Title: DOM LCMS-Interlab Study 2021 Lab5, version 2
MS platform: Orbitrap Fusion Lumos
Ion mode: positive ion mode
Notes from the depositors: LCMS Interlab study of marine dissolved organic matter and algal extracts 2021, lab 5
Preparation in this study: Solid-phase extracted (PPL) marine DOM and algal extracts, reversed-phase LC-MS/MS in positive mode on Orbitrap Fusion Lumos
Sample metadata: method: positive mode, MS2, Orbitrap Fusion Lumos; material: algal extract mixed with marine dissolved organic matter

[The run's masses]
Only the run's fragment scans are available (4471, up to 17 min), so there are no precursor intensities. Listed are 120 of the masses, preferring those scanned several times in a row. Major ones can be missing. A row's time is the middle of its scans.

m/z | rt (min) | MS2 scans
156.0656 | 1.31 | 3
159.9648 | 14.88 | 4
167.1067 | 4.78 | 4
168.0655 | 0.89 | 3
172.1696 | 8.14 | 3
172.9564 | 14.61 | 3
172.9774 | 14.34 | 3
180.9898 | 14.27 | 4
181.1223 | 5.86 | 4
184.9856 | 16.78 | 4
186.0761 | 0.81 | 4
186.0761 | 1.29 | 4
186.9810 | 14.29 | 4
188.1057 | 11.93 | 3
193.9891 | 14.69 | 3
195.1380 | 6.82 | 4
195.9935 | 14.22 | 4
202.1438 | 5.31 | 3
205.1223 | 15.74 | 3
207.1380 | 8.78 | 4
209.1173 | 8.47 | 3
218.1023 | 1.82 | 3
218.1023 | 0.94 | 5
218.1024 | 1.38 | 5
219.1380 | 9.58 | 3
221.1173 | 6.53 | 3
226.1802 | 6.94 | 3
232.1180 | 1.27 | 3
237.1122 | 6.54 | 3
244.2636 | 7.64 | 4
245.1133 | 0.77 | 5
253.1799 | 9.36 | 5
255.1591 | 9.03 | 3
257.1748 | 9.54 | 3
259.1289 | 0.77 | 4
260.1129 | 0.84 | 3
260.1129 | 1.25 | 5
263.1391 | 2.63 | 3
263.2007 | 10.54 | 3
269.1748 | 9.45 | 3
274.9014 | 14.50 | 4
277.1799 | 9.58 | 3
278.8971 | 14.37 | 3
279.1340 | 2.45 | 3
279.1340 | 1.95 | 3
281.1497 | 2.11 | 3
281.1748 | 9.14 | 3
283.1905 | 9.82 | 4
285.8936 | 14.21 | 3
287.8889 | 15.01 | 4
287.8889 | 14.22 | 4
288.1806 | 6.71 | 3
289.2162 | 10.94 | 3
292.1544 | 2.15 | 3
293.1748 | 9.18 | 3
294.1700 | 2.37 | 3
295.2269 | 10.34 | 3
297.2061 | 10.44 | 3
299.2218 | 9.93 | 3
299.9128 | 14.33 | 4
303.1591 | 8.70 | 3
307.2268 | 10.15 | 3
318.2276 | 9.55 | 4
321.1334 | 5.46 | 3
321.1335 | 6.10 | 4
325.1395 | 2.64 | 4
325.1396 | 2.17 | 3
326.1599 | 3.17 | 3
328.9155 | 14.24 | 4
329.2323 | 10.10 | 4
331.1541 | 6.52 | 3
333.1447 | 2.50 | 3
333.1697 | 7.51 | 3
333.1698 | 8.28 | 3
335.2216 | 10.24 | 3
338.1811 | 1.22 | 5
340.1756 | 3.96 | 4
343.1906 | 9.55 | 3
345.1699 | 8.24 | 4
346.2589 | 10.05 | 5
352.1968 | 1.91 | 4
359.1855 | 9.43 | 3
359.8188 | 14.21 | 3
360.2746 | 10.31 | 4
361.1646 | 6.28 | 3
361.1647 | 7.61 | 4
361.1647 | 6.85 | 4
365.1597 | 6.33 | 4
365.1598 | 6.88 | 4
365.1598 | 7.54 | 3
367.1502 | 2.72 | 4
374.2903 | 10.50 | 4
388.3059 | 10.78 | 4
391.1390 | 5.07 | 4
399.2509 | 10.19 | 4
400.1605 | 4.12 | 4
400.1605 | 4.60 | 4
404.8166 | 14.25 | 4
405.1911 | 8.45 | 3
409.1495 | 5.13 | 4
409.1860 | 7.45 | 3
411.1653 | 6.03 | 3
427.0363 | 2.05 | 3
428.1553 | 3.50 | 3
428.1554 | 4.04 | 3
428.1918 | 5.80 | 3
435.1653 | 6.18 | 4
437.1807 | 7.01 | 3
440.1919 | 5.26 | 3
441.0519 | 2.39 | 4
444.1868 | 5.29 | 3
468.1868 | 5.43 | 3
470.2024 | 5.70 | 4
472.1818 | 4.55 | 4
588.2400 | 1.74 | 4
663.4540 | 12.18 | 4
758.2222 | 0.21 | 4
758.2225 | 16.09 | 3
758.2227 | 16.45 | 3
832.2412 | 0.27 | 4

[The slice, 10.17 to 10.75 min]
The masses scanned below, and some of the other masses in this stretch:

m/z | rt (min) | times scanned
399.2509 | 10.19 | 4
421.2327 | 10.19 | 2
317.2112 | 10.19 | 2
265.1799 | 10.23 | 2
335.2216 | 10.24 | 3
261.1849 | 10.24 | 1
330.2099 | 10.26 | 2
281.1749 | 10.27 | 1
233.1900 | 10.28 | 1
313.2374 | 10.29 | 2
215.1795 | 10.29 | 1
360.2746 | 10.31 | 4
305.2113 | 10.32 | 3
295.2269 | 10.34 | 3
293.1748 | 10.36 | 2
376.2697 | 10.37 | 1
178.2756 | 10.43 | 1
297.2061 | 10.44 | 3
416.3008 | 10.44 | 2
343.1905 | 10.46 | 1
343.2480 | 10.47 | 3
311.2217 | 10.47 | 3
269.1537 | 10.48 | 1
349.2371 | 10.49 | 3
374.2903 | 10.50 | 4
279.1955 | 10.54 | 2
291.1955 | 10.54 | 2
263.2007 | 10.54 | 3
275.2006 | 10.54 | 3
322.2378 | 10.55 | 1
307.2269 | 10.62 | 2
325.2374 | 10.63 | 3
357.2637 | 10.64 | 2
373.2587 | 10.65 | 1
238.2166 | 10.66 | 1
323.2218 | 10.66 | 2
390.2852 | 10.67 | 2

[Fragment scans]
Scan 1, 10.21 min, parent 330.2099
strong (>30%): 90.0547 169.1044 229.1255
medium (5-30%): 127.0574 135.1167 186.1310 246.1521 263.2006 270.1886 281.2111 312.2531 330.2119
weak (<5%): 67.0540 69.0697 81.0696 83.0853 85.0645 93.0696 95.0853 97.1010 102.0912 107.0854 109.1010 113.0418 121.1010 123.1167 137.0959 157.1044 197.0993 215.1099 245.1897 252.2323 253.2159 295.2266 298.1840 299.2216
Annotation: Likely formula C17H31NO3S ([M+H]+, ion C17H32NO3S+).

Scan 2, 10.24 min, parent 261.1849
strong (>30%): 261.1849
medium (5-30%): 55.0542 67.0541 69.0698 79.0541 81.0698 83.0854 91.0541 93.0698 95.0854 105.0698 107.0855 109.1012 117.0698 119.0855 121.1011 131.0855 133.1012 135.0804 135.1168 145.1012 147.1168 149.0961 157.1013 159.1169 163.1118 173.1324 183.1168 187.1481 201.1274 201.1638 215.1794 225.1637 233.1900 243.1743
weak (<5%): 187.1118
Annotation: Fragments: 243.1743 C17H23O+, 133.1012 C10H13+, 119.0855 C9H11+. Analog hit: Walleminone | C=C1CC(O)C(O)C(C)C(=O)CC2C1CC2(C)C | [M+H-H2O]+ | delta +26.0157 | +C2H2. 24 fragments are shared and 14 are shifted. Ion formula C17H25O2+. Reads as C2H2 more (two carbons and a double bond). The scaffold is a hypothesis.

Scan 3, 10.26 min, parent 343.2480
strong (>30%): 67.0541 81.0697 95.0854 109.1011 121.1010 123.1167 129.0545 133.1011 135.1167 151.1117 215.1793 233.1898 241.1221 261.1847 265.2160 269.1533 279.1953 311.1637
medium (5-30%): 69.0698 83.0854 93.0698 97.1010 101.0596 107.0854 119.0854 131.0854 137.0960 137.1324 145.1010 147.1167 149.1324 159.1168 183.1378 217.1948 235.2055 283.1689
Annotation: Assigned product ions: 215.1793 C16H23+, 95.0854 C7H11+, 81.0697 C6H9+. Likely formula C19H34O5 ([M+H]+, ion C19H35O5+). Likely class: Fatty Acyls.

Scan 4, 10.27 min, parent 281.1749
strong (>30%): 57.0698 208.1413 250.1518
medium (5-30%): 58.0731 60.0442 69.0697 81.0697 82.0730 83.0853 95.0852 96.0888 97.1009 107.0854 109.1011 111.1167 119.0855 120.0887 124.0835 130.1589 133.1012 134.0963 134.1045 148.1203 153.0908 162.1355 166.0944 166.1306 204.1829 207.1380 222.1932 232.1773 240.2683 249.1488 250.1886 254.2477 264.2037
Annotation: Tentative composition C16H25O4+. Some main peaks are unassigned, so the spectrum may be mixed.

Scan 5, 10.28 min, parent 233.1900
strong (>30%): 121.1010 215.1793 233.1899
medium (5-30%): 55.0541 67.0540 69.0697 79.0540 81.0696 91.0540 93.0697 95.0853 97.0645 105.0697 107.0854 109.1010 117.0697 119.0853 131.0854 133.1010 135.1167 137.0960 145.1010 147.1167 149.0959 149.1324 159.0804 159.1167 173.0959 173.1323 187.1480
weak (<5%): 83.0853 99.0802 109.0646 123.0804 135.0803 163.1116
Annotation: Fragments: 215.1793 C16H23+, 121.1010 C9H13+. Composition C16H25O+; not identified further.

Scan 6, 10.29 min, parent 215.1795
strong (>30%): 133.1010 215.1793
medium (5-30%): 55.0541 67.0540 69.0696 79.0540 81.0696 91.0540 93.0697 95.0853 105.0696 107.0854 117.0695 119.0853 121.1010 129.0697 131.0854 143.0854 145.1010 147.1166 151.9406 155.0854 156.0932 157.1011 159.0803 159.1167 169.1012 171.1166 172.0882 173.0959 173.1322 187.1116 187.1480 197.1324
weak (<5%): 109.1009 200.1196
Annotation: Composition C16H23+; not identified further.

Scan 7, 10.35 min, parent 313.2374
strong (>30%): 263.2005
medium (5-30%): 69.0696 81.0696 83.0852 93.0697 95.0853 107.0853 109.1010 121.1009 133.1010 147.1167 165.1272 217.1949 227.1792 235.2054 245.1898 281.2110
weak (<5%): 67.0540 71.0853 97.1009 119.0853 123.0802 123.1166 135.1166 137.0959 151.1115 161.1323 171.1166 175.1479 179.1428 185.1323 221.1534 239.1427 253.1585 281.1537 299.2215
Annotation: Assigned product ions: 281.2110 C17H29O3+, 263.2005 C17H27O2+, 235.2054 C16H27O+. Likely formula C18H32O4 ([M+H]+, ion C18H33O4+).

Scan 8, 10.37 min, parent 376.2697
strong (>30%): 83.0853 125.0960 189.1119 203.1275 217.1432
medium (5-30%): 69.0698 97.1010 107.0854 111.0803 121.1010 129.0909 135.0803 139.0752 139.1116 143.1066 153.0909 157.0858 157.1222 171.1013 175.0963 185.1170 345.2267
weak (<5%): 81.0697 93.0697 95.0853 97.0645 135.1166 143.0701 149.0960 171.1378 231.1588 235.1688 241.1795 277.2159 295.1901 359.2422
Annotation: Composition C19H38NO6+; not identified further.

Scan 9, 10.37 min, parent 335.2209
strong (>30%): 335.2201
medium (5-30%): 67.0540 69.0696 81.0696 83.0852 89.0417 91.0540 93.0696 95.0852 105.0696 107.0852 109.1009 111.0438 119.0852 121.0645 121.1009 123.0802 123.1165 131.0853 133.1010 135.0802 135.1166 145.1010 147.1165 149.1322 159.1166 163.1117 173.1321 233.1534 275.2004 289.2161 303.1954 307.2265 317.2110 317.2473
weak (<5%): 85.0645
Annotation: Tentative composition C20H31O4+.

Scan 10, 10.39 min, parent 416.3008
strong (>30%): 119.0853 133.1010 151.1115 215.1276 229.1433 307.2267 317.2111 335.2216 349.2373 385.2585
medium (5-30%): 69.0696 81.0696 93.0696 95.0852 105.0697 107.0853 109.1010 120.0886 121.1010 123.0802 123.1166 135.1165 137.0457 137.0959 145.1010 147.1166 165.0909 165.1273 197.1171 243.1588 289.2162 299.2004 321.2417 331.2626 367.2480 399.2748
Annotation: Composition C22H42NO6+; not identified further.

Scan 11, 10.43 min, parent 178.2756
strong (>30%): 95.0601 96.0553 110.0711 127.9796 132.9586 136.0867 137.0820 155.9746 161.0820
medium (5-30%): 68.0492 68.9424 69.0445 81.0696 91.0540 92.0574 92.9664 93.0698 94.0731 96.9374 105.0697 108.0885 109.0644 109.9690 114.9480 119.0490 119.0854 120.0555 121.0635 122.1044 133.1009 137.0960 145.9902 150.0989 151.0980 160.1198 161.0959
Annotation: Formula: undetermined. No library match.

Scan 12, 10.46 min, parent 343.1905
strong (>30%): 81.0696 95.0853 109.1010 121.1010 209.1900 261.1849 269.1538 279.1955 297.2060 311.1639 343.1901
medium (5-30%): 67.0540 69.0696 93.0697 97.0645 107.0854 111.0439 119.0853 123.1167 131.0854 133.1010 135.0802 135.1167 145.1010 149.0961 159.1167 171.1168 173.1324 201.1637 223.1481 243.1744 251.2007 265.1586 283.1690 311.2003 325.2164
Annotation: Neutral losses: CH4O to 311.1639, C2H4O2 to 283.1690. Fragment formulas: 261.1849 C17H25O2+, 95.0853 C7H11+. Composition C21H27O4+; not identified further.

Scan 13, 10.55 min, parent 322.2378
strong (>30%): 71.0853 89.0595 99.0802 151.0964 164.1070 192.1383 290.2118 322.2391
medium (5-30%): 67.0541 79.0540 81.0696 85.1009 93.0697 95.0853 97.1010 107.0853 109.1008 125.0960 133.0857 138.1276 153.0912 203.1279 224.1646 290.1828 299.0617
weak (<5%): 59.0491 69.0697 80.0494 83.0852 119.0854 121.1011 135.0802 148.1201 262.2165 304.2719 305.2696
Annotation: Neutral losses: CH4O to 290.2118. By mass alone: 164.1070 C10H14NO+, 125.0960 C8H13O+, 99.0802 C6H11O+, 89.0595 C4H9O2+, 71.0853 C5H11+. Formula candidates: C19H32NO3+ 0.88. If right, neutral C19H31NO3, [M+H]+. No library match.

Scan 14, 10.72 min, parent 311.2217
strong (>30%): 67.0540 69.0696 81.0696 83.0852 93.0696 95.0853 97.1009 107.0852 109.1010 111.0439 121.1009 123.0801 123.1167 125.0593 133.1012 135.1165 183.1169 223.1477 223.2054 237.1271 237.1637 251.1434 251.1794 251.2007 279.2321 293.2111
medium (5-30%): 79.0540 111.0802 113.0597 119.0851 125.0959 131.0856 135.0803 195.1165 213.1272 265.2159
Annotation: Composition C18H31O4+; not identified further.

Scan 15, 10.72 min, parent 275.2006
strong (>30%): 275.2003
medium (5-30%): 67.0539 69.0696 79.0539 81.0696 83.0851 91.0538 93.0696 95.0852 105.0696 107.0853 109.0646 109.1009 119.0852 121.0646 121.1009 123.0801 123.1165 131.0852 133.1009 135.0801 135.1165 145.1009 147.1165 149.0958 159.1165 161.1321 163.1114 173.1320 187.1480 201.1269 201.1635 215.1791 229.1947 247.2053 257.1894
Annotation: Composition C18H27O2+; not identified further.

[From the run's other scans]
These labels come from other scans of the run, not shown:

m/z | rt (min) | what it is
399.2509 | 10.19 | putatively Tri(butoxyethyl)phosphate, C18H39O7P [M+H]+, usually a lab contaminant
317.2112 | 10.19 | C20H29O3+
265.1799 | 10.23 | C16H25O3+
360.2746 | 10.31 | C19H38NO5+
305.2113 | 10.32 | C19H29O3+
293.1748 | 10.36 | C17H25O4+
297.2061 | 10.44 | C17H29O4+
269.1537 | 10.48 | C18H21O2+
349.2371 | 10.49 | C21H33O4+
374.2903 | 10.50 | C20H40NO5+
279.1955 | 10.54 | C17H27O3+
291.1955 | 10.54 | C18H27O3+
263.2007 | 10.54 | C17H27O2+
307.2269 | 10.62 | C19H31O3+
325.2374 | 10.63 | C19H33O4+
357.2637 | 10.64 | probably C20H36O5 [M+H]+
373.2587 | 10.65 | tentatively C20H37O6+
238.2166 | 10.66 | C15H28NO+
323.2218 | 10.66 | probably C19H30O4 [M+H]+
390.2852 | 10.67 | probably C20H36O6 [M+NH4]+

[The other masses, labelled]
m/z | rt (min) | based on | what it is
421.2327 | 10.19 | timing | probably [M+Na]+ of the molecule that gives 399.2509 (putatively Tri(butoxyethyl)phosphate), usually a lab contaminant
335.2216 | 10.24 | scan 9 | tentatively C20H31O4+
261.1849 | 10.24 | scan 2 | C17H25O2+
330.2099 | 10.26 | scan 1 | probably C17H31NO3S [M+H]+
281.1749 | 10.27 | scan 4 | tentatively C16H25O4+ (the spectrum may be mixed)
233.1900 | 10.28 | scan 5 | C16H25O+
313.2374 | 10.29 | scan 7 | probably C18H32O4 [M+H]+
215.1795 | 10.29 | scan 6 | C16H23+
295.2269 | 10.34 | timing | probably [M+H-H2O]+ of the molecule that gives 313.2374 (C18H32O4)
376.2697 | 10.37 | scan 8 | C19H38NO6+
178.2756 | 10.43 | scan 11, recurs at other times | unassigned (perhaps background, or a peak's tail)
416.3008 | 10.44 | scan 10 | C22H42NO6+
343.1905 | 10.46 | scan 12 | C21H27O4+
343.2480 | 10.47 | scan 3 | probably C19H34O5 [M+H]+
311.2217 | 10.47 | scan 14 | C18H31O4+
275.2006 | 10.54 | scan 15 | C18H27O2+
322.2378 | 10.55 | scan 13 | unassigned

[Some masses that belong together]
- At 10.19 min, 2 masses probably come from one molecule, putatively Tri(butoxyethyl)phosphate (C18H39O7P), usually a lab contaminant: 399.2509 [M+H]+ and 421.2327 [M+Na]+.
- At 10.29 min, 2 masses probably come from one molecule, C18H32O4: 313.2374 [M+H]+ and 295.2269 [M+H-H2O]+.